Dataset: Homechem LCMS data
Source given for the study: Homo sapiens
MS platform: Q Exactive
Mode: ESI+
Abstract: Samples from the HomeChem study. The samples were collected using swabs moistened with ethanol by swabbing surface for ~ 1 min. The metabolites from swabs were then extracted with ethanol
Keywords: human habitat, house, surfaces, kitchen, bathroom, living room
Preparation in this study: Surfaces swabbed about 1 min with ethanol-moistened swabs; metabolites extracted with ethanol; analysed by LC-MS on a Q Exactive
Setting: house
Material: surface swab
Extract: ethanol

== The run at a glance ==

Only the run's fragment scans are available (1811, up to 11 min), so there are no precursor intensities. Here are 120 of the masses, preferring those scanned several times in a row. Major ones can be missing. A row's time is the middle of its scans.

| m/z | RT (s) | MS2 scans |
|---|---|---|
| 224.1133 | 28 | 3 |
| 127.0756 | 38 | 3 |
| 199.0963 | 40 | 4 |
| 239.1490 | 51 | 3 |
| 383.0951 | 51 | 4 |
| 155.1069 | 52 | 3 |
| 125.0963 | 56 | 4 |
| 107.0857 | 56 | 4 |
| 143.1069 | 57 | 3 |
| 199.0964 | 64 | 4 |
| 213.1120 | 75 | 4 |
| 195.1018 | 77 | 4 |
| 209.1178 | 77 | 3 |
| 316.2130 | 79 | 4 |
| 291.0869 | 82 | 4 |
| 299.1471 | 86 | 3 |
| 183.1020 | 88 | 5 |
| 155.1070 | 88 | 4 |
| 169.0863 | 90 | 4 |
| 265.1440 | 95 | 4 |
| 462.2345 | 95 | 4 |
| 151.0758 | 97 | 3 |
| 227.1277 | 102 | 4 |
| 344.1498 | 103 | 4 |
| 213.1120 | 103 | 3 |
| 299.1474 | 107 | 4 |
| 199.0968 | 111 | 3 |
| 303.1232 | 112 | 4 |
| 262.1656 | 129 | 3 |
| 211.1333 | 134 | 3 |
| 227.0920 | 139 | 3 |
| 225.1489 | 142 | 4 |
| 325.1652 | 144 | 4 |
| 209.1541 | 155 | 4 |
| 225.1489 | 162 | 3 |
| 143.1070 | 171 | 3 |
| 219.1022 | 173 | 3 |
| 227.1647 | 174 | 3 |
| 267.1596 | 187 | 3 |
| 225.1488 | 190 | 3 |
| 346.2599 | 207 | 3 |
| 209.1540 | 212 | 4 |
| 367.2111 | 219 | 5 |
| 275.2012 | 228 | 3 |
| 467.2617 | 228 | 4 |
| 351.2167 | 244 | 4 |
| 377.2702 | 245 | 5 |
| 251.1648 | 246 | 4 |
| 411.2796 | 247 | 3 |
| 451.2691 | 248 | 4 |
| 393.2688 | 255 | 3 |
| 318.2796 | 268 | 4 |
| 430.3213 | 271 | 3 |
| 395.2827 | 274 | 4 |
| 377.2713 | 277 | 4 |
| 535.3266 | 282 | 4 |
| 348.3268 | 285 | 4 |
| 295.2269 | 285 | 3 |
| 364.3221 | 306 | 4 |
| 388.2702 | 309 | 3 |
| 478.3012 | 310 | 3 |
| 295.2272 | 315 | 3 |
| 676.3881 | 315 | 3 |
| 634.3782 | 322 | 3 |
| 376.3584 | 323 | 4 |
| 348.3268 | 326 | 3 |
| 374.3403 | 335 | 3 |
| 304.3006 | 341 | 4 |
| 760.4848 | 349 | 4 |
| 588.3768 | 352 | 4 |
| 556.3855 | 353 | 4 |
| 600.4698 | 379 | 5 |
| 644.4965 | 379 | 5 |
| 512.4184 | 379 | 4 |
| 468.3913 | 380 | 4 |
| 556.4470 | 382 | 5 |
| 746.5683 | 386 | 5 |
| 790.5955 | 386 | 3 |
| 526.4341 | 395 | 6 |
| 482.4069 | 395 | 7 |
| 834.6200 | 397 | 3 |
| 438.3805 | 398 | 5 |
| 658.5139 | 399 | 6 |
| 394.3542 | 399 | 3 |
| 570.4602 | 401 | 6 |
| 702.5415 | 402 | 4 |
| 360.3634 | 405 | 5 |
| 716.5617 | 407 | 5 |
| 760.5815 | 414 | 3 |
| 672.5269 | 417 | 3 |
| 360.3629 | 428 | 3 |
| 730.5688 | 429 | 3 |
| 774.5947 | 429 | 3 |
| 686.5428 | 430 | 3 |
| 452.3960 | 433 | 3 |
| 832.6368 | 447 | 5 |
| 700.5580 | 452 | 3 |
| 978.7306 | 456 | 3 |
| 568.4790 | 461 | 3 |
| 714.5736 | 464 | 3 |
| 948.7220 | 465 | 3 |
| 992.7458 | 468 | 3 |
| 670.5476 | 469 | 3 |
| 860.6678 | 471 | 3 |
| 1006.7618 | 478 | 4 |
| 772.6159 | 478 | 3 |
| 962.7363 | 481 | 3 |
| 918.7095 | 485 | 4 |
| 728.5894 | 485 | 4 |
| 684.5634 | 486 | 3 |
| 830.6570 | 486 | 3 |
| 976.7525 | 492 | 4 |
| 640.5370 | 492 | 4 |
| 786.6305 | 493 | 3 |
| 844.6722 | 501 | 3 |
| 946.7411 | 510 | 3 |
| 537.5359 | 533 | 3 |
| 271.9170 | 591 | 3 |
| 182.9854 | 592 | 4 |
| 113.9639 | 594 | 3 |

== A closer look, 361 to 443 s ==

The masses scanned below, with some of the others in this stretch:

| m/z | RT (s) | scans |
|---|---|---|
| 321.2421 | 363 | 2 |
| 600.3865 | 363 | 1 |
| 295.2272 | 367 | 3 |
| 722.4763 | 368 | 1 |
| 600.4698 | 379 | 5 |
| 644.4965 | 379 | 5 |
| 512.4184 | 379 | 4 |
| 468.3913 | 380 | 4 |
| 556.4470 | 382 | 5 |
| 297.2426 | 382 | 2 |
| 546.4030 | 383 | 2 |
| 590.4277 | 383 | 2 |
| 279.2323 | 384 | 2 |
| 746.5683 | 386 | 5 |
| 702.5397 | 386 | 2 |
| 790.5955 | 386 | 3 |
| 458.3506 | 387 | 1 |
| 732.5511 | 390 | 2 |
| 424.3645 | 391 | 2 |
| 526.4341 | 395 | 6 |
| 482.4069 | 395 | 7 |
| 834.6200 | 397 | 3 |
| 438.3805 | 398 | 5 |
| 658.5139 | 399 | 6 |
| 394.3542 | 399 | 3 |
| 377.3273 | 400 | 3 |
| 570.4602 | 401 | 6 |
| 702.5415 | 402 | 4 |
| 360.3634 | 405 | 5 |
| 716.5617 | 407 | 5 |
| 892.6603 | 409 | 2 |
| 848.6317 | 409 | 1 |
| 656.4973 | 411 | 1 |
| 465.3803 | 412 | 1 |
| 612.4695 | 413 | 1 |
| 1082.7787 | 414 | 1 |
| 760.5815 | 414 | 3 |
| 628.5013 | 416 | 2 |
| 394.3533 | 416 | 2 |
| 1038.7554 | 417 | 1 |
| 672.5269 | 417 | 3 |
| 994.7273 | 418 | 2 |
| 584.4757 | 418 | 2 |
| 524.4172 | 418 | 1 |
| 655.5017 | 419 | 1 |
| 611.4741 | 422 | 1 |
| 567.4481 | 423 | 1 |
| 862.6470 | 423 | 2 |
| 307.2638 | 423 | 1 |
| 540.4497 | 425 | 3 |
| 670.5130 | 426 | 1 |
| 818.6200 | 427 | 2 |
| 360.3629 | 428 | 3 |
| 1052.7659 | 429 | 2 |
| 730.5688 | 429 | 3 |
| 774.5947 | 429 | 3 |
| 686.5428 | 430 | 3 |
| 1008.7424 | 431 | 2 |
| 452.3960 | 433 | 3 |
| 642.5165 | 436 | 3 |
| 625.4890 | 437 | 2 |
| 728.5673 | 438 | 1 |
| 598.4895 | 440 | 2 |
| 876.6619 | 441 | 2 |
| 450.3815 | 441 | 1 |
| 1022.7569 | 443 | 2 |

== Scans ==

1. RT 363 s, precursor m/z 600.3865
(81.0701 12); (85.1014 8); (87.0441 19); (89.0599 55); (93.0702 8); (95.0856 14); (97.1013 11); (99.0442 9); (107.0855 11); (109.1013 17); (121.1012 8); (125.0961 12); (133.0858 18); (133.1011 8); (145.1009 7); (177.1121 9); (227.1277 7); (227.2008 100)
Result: Low-mass fragments fit 145.1009 C11H13+, 133.1011 C10H13+, 125.0961 C8H13O+, 121.1012 C9H13+, 109.1013 C8H13+, 107.0855 C8H11+, 99.0442 C5H7O2+, 97.1013 C7H13+, 95.0856 C7H11+, 93.0702 C7H9+, 89.0599 C4H9O2+, 87.0441 C4H7O2+, 85.1014 C6H13+, 81.0701 C6H9+. Often a marker: 89.0599 (polyethylene glycol unit); isomers are possible.

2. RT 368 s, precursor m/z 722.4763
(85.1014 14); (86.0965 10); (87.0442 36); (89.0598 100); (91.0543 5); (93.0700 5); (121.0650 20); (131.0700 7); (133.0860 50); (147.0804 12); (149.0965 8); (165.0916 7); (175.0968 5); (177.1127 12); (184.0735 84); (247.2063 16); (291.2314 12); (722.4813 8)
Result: PC 32:6, C40H68NO8P, [M+H]+; phosphatidylcholine by its class-specific fragments.
Peak formulas, by exact mass: 722.4813 precursor | 291.2314 C19H31O2+ | 247.2063 C17H27O+ | 184.0735 C5H15NO4P+ | 175.0968 C8H15O4+ | 165.0916 C10H13O2+ | 149.0965 C10H13O+ | 147.0804 C10H11O+ | 131.0700 C6H11O3+ | 121.0650 C8H9O+ | 93.0700 C7H9+ | 91.0543 C7H7+ | 87.0442 C4H7O2+ | 86.0965 C5H12N+ | 85.1014 C6H13+

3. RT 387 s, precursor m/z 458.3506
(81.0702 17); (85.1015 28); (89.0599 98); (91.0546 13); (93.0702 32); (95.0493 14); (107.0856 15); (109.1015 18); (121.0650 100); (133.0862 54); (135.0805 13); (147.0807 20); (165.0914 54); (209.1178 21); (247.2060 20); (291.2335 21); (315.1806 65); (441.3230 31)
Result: Likely formula C25H44O6 ([M+NH4]+, ion C25H48NO6+). Estimated probability 0.97.
Peak formulas, by exact mass: 441.3230 C25H45O6+ loss of NH3 | 315.1806 C16H27O6+ | 247.2060 C17H27O+ | 209.1178 C12H17O3+ | 165.0914 C10H13O2+ | 147.0807 C10H11O+ | 135.0805 C9H11O+ | 121.0650 C8H9O+ | 109.1015 C8H13+ | 107.0856 C8H11+ | 95.0493 C6H7O+ | 93.0702 C7H9+ | 91.0546 C7H7+ | 85.1015 C6H13+ | 81.0702 C6H9+
Structure candidates for C25H44O6 [M+NH4]+, most likely first: CCCCCCC(C)(C)c1ccc(OCCOCCOCCOCCOCCO)cc1 0.15 | CCCCCCCCCc1ccc(OCCOCCOCCOCCOCCO)cc1 0.12 | something else 0.73

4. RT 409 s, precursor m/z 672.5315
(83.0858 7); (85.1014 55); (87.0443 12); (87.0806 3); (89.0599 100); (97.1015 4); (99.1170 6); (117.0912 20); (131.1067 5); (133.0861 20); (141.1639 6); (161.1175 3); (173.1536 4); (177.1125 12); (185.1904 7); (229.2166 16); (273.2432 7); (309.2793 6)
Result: Low-mass fragments fit 141.1639 C10H21+, 133.0861 C6H13O3+, 131.1067 C7H15O2+, 117.0912 C6H13O2+, 99.1170 C7H15+, 89.0599 C4H9O2+, 87.0443 C4H7O2+, 85.1014 C6H13+, 83.0858 C6H11+. Often a marker: 133.0861 (polyethylene glycol unit), 89.0599 (polyethylene glycol unit); isomers are possible.

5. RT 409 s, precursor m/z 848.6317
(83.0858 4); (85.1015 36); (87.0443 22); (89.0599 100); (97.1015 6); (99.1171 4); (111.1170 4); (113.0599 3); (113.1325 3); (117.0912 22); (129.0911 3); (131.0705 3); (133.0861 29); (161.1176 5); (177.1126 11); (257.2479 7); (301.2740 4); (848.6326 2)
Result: Likely formula C42H86O15 ([M+NH4]+, ion C42H90NO15+). Estimated probability 0.78. Class: Organooxygen compounds.
Peak formulas, by exact mass: 848.6326 precursor | 257.2479 C16H33O2+ | 177.1126 C8H17O4+ | 161.1176 C8H17O3+ | 133.0861 C6H13O3+ | 117.0912 C6H13O2+ | 111.1170 C8H15+ | 97.1015 C7H13+ | 89.0599 C4H9O2+ | 87.0443 C4H7O2+ | 85.1015 C6H13+
Structure candidates for C42H86O15 [M+NH4]+, most likely first: CCCCCCCCCCCCCCOCCOCCOCCOCCOCCOCCOCCOCCOCCOCCOCCOCCOCCOCCO 0.47 | something else 0.53

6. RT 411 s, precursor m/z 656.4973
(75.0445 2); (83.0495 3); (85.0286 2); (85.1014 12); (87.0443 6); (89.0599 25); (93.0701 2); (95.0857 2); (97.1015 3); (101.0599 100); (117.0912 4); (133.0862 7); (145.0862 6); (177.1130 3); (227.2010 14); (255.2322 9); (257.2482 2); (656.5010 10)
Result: Ion formula probably C33H70NO11+. The call may need more than this one scan. Estimated probability 0.51.
Peak formulas, by exact mass: 656.5010 precursor | 255.2322 C16H31O2+ | 227.2010 C14H27O2+ | 145.0862 C7H13O3+ | 133.0862 C6H13O3+ | 101.0599 C5H9O2+ | 89.0599 C4H9O2+ | 87.0443 C4H7O2+ | 85.1014 C6H13+

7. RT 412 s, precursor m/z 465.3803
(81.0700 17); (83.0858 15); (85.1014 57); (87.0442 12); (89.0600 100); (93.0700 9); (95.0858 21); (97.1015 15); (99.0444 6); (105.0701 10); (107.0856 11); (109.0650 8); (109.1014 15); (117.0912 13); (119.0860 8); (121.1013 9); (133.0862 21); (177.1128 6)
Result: Likely formula C25H52O7 ([M+H]+, ion C25H53O7+). Estimated probability 0.94. Class: Organooxygen compounds.
Peak formulas, by exact mass: 121.1013 C9H13+ | 119.0860 C9H11+ | 117.0912 C6H13O2+ | 109.1014 C8H13+ | 109.0650 C7H9O+ | 107.0856 C8H11+ | 105.0701 C8H9+ | 99.0444 C5H7O2+ | 97.1015 C7H13+ | 95.0858 C7H11+ | 93.0700 C7H9+ | 87.0442 C4H7O2+ | 85.1014 C6H13+ | 83.0858 C6H11+ | 81.0700 C6H9+
Structure candidates for C25H52O7 [M+H]+, most likely first: CCCCCCCCCCOCC(C)OCC(C)OCC(C)OCCOCCOCCO (in silico) 0.09 | CCCCCCCCCCOCCOCCOCCOCCOCCOCCOC(C)C 0.08 | CCCCCCCCCCCCCOCCOCCOCCOCCOCCOCCO 0.07 | CCCCCCCCCCCOCC(C)OCC(C)OCCOCCOCCOCCO (in silico) 0.03 | something else 0.73

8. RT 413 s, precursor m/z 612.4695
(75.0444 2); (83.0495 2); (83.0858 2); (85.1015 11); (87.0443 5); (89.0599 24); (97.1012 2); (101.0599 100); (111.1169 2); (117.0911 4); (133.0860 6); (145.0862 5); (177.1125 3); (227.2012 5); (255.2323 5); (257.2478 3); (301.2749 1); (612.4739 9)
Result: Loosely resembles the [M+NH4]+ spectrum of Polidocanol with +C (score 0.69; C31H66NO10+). Tentative formulas, best first: C31H66NO10+ 0.42. Low-mass fragments fit 145.0862 C7H13O3+, 133.0860 C6H13O3+, 101.0599 C5H9O2+, 89.0599 C4H9O2+, 87.0443 C4H7O2+, 85.1015 C6H13+. Often a marker: 89.0599 (polyethylene glycol unit); isomers are possible.

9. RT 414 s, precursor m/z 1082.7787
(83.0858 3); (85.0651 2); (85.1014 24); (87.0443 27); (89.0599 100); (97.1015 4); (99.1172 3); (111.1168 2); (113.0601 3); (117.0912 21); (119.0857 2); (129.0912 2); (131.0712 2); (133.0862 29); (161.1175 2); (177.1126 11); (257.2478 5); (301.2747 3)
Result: Likely formula C53H108O20 ([M+NH4]+, ion C53H112NO20+). Estimated probability 0.71.
Peak formulas, by exact mass: 257.2478 C16H33O2+ | 177.1126 C8H17O4+ | 133.0862 C6H13O3+ | 117.0912 C6H13O2+ | 89.0599 C4H9O2+ | 87.0443 C4H7O2+ | 85.1014 C6H13+
Structure candidates for C53H108O20 [M+NH4]+, most likely first: CCCCCCCCCCCCCCCOCCOCCOCCOCCOCCOCCOCCOCCOCCOCCOCCOCCOCCOCCOCCOCCOCCOCCOCCO 0.23 | CCCCCCCCCCCCCOCC(C)OCC(C)OCCOCCOCCOCCOCCOCCOCCOCCOCCOCCOCCOCCOCCOCCOCCOCCOCCO (in silico) 0.03 | CCCCCCCCCCCCOCCOCCOCCOCCOCCOCCOCCOCCOCCOCCOCCOCCOCCOCCOCCOCCOCCOCCOCCOC(C)C (in silico) 0.03 | something else 0.71

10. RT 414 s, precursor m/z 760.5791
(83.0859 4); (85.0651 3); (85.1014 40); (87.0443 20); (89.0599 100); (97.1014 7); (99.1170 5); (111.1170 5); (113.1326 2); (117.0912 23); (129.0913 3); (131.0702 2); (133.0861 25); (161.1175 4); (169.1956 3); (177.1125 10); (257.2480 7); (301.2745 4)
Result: [M+NH4]+ of C38H78O13; a weak lead is CCCCCCCCCCCCCCOCCOCCOCCOCCOCCOCCOCCOCCOCCOCCOCCOCCO or something close to it. Estimated probability 0.52. Class: Organooxygen compounds.
Peak formulas, by exact mass: 257.2480 C16H33O2+ | 177.1125 C8H17O4+ | 133.0861 C6H13O3+ | 117.0912 C6H13O2+ | 111.1170 C8H15+ | 99.1170 C7H15+ | 97.1014 C7H13+ | 89.0599 C4H9O2+ | 87.0443 C4H7O2+ | 85.1014 C6H13+ | 83.0859 C6H11+

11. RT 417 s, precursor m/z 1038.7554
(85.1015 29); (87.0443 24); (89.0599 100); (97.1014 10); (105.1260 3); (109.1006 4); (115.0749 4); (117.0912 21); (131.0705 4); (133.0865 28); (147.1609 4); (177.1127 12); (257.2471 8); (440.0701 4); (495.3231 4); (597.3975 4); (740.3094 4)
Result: Ion formula probably C51H108NO19+. Estimated probability 0.58.
Peak formulas, by exact mass: 257.2471 C16H33O2+ | 177.1127 C8H17O4+ | 133.0865 C6H13O3+ | 131.0705 C6H11O3+ | 117.0912 C6H13O2+ | 97.1014 C7H13+ | 89.0599 C4H9O2+ | 87.0443 C4H7O2+ | 85.1015 C6H13+
Structure candidates for C51H104O19 [M+NH4]+, most likely first: CCCCCCCCCCCCCCCOCCOCCOCCOCCOCCOCCOCCOCCOCCOCCOCCOCCOCCOCCOCCOCCOCCOCCO 0.19 | CCCCCCCCCCCCCOCC(C)OCC(C)OCCOCCOCCOCCOCCOCCOCCOCCOCCOCCOCCOCCOCCOCCOCCOCCO (in silico) 0.03 | CCCCCCCCCCCCCOCCOCCOCCOCCOCCOCCOCCOCCOCCOCCOCCOCCOCCOCCOCCOCCOCCOCCOCC (in silico) 0.03 | something else 0.75

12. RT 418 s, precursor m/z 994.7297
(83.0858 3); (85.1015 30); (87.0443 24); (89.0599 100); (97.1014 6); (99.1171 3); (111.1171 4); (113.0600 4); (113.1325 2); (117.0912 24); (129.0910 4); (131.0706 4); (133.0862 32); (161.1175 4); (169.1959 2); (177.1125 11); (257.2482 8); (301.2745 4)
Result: Likely formula C49H100O18 ([M+NH4]+, ion C49H104NO18+). Estimated probability 0.82.
Peak formulas, by exact mass: 257.2482 C16H33O2+ | 177.1125 C8H17O4+ | 161.1175 C8H17O3+ | 133.0862 C6H13O3+ | 117.0912 C6H13O2+ | 97.1014 C7H13+ | 89.0599 C4H9O2+ | 87.0443 C4H7O2+ | 85.1015 C6H13+
Structure candidates for C49H100O18 [M+NH4]+, most likely first: CCCCCCCCCCCCCCCOCCOCCOCCOCCOCCOCCOCCOCCOCCOCCOCCOCCOCCOCCOCCOCCOCCO 0.44 | something else 0.56

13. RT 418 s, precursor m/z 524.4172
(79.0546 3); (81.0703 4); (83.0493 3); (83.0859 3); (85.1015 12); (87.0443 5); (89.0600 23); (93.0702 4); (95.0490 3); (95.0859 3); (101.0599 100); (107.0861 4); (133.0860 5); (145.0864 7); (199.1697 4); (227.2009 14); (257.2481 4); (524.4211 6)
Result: Ion formula probably C27H58NO8+. Estimated probability 0.51.
Peak formulas, by exact mass: 524.4211 precursor | 227.2009 C14H27O2+ | 145.0864 C7H13O3+ | 101.0599 C5H9O2+ | 87.0443 C4H7O2+ | 85.1015 C6H13+

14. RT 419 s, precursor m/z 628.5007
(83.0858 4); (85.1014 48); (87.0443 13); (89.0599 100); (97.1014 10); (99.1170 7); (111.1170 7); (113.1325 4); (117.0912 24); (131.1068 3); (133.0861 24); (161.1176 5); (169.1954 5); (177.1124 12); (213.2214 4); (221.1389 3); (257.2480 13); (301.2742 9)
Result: [M+NH4]+ of C32H66O10; a weak lead is CCCCCCCCCCCCCCOCCOCCOCCOCCOCCOCCOCCOCCOCCO or something close to it. Estimated probability 0.52. Class: Organooxygen compounds.
Peak formulas, by exact mass: 301.2742 C18H37O3+ | 257.2480 C16H33O2+ | 213.2214 C14H29O+ | 177.1124 C8H17O4+ | 169.1954 C12H25+ | 161.1176 C8H17O3+ | 133.0861 C6H13O3+ | 117.0912 C6H13O2+ | 113.1325 C8H17+ | 111.1170 C8H15+ | 99.1170 C7H15+ | 97.1014 C7H13+ | 89.0599 C4H9O2+ | 87.0443 C4H7O2+ | 85.1014 C6H13+ | 83.0858 C6H11+

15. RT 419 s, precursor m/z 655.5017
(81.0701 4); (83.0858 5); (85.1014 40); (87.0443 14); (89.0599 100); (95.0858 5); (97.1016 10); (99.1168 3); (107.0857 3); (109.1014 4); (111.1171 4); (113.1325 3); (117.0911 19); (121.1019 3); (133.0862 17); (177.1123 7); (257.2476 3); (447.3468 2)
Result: Ion formula probably C34H71O11+. Another ion of the same compound would help confirm this. Estimated probability 0.64.
Peak formulas, by exact mass: 177.1123 C8H17O4+ | 133.0862 C6H13O3+ | 117.0911 C6H13O2+ | 111.1171 C8H15+ | 97.1016 C7H13+ | 95.0858 C7H11+ | 89.0599 C4H9O2+ | 87.0443 C4H7O2+ | 85.1014 C6H13+ | 83.0858 C6H11+

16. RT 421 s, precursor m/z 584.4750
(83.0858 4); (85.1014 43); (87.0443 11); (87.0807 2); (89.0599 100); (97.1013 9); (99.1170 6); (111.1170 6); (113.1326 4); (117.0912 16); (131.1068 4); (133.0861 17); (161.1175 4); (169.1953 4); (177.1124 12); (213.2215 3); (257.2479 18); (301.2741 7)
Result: [M+NH4]+ of C30H62O9; a weak lead is CCCCCCCCOCCOCCOCCOCCOCCOCCOCCOCCOCCCCCC or something close to it. Estimated probability 0.52. Class: Organooxygen compounds.
Peak formulas, by exact mass: 301.2741 C18H37O3+ | 257.2479 C16H33O2+ | 177.1124 C8H17O4+ | 169.1953 C12H25+ | 161.1175 C8H17O3+ | 133.0861 C6H13O3+ | 131.1068 C7H15O2+ | 117.0912 C6H13O2+ | 111.1170 C8H15+ | 99.1170 C7H15+ | 97.1013 C7H13+ | 89.0599 C4H9O2+ | 87.0443 C4H7O2+ | 85.1014 C6H13+

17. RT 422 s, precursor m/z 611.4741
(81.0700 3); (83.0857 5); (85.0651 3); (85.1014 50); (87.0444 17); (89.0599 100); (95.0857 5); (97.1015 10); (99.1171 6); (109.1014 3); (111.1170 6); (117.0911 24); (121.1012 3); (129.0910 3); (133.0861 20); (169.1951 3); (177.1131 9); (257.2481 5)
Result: Ion formula probably C32H67O10+. Another ion of the same compound would help confirm this. Estimated probability 0.57.
Peak formulas, by exact mass: 257.2481 C16H33O2+ | 177.1131 C8H17O4+ | 133.0861 C6H13O3+ | 117.0911 C6H13O2+ | 111.1170 C8H15+ | 99.1171 C7H15+ | 97.1015 C7H13+ | 95.0857 C7H11+ | 89.0599 C4H9O2+ | 87.0444 C4H7O2+ | 85.1014 C6H13+ | 83.0857 C6H11+

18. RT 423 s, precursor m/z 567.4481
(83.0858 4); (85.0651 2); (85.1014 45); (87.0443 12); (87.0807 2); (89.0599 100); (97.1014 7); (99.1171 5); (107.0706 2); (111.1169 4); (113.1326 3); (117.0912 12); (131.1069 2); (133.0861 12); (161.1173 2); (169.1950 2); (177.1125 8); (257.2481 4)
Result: Appears at about the same time as scan 16, and together they fit one molecule, C30H62O9, as [M+NH4]+ there and [M+H]+ here. That would make the ion C30H63O9+.
Peak formulas, by exact mass: 257.2481 C16H33O2+ | 177.1125 C8H17O4+ | 133.0861 C6H13O3+ | 117.0912 C6H13O2+ | 111.1169 C8H15+ | 99.1171 C7H15+ | 97.1014 C7H13+ | 89.0599 C4H9O2+ | 87.0443 C4H7O2+ | 85.1014 C6H13+ | 83.0858 C6H11+
Structure candidates for C30H62O9 [M+H]+, most likely first: CCCCCCCCCCCCCCOCCOCCOCCOCCOCCOCCOCCOCCO 0.24 | CCCCCCCCCCCCOCCOCCOCCOCCOCCOCCOCCOCCOCC 0.17 | CCCCCCCCCCCCOCC(C)OCC(C)OCCOCCOCCOCCOCCOCCO 0.06 | something else 0.53

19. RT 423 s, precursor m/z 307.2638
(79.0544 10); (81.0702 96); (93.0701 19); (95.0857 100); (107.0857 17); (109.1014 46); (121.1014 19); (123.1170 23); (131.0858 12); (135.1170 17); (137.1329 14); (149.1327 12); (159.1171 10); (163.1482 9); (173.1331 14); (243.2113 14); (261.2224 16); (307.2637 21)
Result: Likely formula C20H34O2 ([M+H]+, ion C20H35O2+). Estimated probability 0.97. Class: Fatty Acyls.
Peak formulas, by exact mass: 307.2637 precursor | 261.2224 C18H29O+ loss of C2H6O | 243.2113 C18H27+ | 163.1482 C12H19+ | 159.1171 C12H15+ | 149.1327 C11H17+ | 137.1329 C10H17+ | 135.1170 C10H15+ | 131.0858 C10H11+ | 123.1170 C9H15+ | 121.1014 C9H13+ | 109.1014 C8H13+ | 107.0857 C8H11+ | 95.0857 C7H11+ | 93.0701 C7H9+ | 81.0702 C6H9+ | 79.0544 C6H7+

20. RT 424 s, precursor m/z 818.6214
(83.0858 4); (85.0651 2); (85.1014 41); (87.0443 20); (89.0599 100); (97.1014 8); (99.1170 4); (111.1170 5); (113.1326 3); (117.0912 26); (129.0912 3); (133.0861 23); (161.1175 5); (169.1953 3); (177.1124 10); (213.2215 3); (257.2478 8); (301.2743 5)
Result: Likely formula C41H84O14 ([M+NH4]+, ion C41H88NO14+). Estimated probability 0.82.
Peak formulas, by exact mass: 301.2743 C18H37O3+ | 257.2478 C16H33O2+ | 177.1124 C8H17O4+ | 161.1175 C8H17O3+ | 133.0861 C6H13O3+ | 117.0912 C6H13O2+ | 111.1170 C8H15+ | 99.1170 C7H15+ | 97.1014 C7H13+ | 89.0599 C4H9O2+ | 87.0443 C4H7O2+ | 85.1014 C6H13+ | 83.0858 C6H11+
Structure candidates for C41H84O14 [M+NH4]+, most likely first: CCCCCCCCCCCCCCCOCCOCCOCCOCCOCCOCCOCCOCCOCCOCCOCCOCCOCCO 0.50 | something else 0.50

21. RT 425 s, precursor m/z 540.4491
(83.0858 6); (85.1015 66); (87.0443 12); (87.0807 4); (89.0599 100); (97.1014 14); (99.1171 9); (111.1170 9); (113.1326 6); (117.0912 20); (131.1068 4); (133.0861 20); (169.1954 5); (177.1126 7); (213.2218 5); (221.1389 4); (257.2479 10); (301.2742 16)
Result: [M+NH4]+ of C28H58O8; a weak lead is CCCCCCCCCCCCCCOCCOCCOCCOCCOCCOCCOCCO or something close to it. Estimated probability 0.52. Class: Organooxygen compounds.
Peak formulas, by exact mass: 257.2479 C16H33O2+ | 213.2218 C14H29O+ | 169.1954 C12H25+ | 131.1068 C7H15O2+ | 117.0912 C6H13O2+ | 113.1326 C8H17+ | 111.1170 C8H15+ | 99.1171 C7H15+ | 97.1014 C7H13+ | 87.0807 C5H11O+ | 87.0443 C4H7O2+ | 85.1015 C6H13+ | 83.0858 C6H11+
Structure candidates for C28H58O8 [M+NH4]+, most likely first: CCCCCCCCCCCCCCOCCOCCOCCOCCOCCOCCOCCO 0.16 | CCCCCCCCCCCCOCC(C)OCC(C)OCCOCCOCCOCCOCCO 0.06 | something else 0.78

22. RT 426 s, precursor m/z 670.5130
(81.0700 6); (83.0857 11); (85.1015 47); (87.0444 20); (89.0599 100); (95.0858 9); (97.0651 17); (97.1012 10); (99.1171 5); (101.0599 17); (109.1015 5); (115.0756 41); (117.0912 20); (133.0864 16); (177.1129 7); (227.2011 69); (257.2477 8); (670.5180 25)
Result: Likely formula C34H68O11 ([M+NH4]+, ion C34H72NO11+). Estimated probability 0.81.
Peak formulas, by exact mass: 670.5180 precursor | 257.2477 C16H33O2+ | 227.2011 C14H27O2+ | 177.1129 C8H17O4+ | 133.0864 C6H13O3+ | 117.0912 C6H13O2+ | 115.0756 C6H11O2+ | 109.1015 C8H13+ | 101.0599 C5H9O2+ | 99.1171 C7H15+ | 97.1012 C7H13+ | 97.0651 C6H9O+ | 95.0858 C7H11+ | 89.0599 C4H9O2+ | 87.0444 C4H7O2+ | 85.1015 C6H13+ | 83.0857 C6H11+ | 81.0700 C6H9+
Structure candidates for C34H68O11 [M+NH4]+, most likely first: C=COCCOCCOCCOCCOCCOCCOCCOCCOCCOCCOCCCCCCCCCCCC 0.22 | CCCCCCCCCCCCOCCOCCOCCOCCOCCOCCOCCOCCOCC1COC(C)(C)O1 (in silico) 0.03 | something else 0.75

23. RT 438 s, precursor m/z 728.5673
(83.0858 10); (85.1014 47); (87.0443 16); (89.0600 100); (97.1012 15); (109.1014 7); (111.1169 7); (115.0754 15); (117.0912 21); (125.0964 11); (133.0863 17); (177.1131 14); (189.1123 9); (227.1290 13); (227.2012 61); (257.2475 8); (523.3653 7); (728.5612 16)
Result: Tentative formulas, best first: C41H78NO9+ 0.82. The first would be C41H77NO9 as [M+H]+. Assuming C41H78NO9+: fragment formulas: 257.2475 C16H33O2+, 227.2012 C14H27O2+, 227.1290 C12H19O4+, 189.1123 C9H17O4+, 125.0964 C8H13O+, 117.0912 C6H13O2+, 115.0754 C6H11O2+, 111.1169 C8H15+, 109.1014 C8H13+, 97.1012 C7H13+, 87.0443 C4H7O2+, 85.1014 C6H13+, 83.0858 C6H11+.

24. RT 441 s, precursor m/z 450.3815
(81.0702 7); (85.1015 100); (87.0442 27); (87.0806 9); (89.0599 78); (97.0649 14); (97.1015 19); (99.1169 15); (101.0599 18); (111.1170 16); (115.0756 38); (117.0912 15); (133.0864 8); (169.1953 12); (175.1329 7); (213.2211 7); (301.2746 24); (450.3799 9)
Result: Likely formula C24H48O6 ([M+NH4]+, ion C24H52NO6+). Estimated probability 0.97.
Peak formulas, by exact mass: 450.3799 precursor | 301.2746 C18H37O3+ | 213.2211 C14H29O+ | 175.1329 C9H19O3+ | 169.1953 C12H25+ | 117.0912 C6H13O2+ | 115.0756 C6H11O2+ | 111.1170 C8H15+ | 101.0599 C5H9O2+ | 99.1169 C7H15+ | 97.1015 C7H13+ | 97.0649 C6H9O+ | 87.0806 C5H11O+ | 87.0442 C4H7O2+ | 85.1015 C6H13+ | 81.0702 C6H9+

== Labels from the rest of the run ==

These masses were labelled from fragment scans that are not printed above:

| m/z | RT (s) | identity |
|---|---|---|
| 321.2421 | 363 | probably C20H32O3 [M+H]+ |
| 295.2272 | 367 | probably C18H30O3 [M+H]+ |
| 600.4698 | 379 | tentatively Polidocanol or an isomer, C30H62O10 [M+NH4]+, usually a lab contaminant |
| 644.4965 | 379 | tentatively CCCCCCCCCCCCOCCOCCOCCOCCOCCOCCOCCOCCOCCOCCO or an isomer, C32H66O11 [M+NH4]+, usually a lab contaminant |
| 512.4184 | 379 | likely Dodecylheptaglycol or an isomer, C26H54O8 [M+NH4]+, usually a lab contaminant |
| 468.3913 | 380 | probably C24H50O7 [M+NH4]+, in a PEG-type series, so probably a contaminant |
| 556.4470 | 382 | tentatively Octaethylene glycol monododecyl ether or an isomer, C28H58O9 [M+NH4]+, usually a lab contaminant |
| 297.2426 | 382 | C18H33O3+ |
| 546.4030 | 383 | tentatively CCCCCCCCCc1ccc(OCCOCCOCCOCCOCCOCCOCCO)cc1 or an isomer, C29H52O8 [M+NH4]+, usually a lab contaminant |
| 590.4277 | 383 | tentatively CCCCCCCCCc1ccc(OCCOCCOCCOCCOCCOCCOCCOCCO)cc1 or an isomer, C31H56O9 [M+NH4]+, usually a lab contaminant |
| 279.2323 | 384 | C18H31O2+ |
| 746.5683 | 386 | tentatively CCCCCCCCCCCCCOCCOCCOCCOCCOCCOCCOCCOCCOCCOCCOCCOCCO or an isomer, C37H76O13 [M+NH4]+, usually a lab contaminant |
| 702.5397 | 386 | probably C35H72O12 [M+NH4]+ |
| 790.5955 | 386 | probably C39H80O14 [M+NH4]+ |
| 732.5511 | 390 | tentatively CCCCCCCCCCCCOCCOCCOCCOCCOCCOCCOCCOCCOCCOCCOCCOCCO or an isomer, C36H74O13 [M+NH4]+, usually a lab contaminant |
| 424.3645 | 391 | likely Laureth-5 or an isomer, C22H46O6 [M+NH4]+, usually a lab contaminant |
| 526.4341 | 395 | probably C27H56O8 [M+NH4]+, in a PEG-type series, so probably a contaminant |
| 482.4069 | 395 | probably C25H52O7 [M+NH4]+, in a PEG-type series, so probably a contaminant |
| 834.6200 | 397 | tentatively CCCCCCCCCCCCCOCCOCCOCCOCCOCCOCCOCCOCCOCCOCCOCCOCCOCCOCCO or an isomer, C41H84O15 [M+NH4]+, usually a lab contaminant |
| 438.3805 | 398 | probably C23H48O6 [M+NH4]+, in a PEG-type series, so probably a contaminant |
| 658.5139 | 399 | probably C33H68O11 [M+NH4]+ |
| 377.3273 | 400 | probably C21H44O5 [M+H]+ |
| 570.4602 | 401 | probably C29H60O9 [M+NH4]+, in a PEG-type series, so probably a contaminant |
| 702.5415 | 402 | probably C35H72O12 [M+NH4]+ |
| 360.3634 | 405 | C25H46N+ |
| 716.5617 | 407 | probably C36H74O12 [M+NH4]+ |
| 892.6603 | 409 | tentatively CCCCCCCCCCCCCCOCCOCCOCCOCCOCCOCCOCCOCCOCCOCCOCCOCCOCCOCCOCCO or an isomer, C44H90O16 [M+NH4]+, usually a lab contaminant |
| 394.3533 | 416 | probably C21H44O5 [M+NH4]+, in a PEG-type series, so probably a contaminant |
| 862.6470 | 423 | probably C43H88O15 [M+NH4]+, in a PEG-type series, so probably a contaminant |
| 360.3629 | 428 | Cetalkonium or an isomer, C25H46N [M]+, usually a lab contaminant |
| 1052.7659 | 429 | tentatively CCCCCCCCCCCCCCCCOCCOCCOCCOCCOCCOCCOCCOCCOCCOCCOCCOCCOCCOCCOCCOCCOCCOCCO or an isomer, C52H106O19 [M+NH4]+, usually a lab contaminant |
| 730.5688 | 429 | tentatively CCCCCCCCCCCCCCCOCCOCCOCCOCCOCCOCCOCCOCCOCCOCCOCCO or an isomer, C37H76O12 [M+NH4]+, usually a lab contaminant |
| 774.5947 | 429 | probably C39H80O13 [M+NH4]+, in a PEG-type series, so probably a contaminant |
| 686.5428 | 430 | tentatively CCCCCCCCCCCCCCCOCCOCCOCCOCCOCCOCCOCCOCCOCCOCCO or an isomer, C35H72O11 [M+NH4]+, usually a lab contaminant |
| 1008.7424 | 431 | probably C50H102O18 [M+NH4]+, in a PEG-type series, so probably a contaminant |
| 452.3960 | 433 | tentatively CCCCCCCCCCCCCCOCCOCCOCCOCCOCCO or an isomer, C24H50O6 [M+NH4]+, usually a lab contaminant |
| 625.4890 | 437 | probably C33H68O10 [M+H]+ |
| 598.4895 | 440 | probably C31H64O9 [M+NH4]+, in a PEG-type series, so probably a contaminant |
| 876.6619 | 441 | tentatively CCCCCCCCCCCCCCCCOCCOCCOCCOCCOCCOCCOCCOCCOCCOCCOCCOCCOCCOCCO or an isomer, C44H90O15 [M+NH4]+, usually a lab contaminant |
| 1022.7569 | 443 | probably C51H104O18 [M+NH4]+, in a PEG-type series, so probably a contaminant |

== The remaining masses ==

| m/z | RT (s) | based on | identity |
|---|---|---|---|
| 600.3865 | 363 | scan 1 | no label |
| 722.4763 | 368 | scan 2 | PC 32:6, C40H68NO8P [M+H]+ |
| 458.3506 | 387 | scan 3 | probably C25H44O6 [M+NH4]+, in a PEG-type series, so probably a contaminant |
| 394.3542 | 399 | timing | probably [M+NH4]+ of the molecule that gives 377.3273 (C21H44O5) |
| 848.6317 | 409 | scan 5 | probably C42H86O15 [M+NH4]+ |
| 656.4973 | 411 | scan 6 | tentatively C33H70NO11+ |
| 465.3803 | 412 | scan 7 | probably C25H52O7 [M+H]+ |
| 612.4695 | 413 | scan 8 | no label |
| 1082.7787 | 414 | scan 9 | probably C53H108O20 [M+NH4]+, in a PEG-type series, so probably a contaminant |
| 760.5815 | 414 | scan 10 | tentatively CCCCCCCCCCCCCCOCCOCCOCCOCCOCCOCCOCCOCCOCCOCCOCCOCCO or an isomer, C38H78O13 [M+NH4]+, usually a lab contaminant |
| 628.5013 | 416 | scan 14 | tentatively CCCCCCCCCCCCCCOCCOCCOCCOCCOCCOCCOCCOCCOCCO or an isomer, C32H66O10 [M+NH4]+, usually a lab contaminant |
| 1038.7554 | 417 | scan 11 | tentatively C51H108NO19+, in a PEG-type series, so probably a contaminant |
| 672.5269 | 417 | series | probably an ethoxylated polymer, one of a series 44.026 Da apart in neutral mass |
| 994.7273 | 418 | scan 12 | probably C49H100O18 [M+NH4]+, in a PEG-type series, so probably a contaminant |
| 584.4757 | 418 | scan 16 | tentatively CCCCCCCCOCCOCCOCCOCCOCCOCCOCCOCCOCCCCCC or an isomer, C30H62O9 [M+NH4]+, usually a lab contaminant |
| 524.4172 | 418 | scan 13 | tentatively C27H58NO8+ |
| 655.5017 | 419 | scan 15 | tentatively C34H71O11+ |
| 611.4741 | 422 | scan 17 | tentatively C32H67O10+ |
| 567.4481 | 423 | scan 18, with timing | probably [M+H]+ of the molecule that gives 584.4757 (tentatively CCCCCCCCOCCOCCOCCOCCOCCOCCOCCOCCOCCCCCC or an isomer), usually a lab contaminant |
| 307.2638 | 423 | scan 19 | probably C20H34O2 [M+H]+ |
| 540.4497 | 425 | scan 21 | tentatively CCCCCCCCCCCCCCOCCOCCOCCOCCOCCOCCOCCO or an isomer, C28H58O8 [M+NH4]+, usually a lab contaminant |
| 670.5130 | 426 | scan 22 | probably C34H68O11 [M+NH4]+ |
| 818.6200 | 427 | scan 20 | probably C41H84O14 [M+NH4]+, in a PEG-type series, so probably a contaminant |
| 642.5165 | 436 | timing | probably [M+NH4]+ of the molecule that gives 625.4890 (C33H68O10) |
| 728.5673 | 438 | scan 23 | no label |
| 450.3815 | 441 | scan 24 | probably C24H48O6 [M+NH4]+ |

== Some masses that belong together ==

- At 400 s, 2 masses probably come from one molecule, C21H44O5: 377.3273 [M+H]+ and 394.3542 [M+NH4]+.
- At 418 s, 2 masses probably come from one molecule, tentatively CCCCCCCCOCCOCCOCCOCCOCCOCCOCCOCCOCCCCCC or an isomer (C30H62O9), usually a lab contaminant: 584.4757 [M+NH4]+ and 567.4481 [M+H]+.
- At 437 s, 2 masses probably come from one molecule, C33H68O10: 625.4890 [M+H]+ and 642.5165 [M+NH4]+.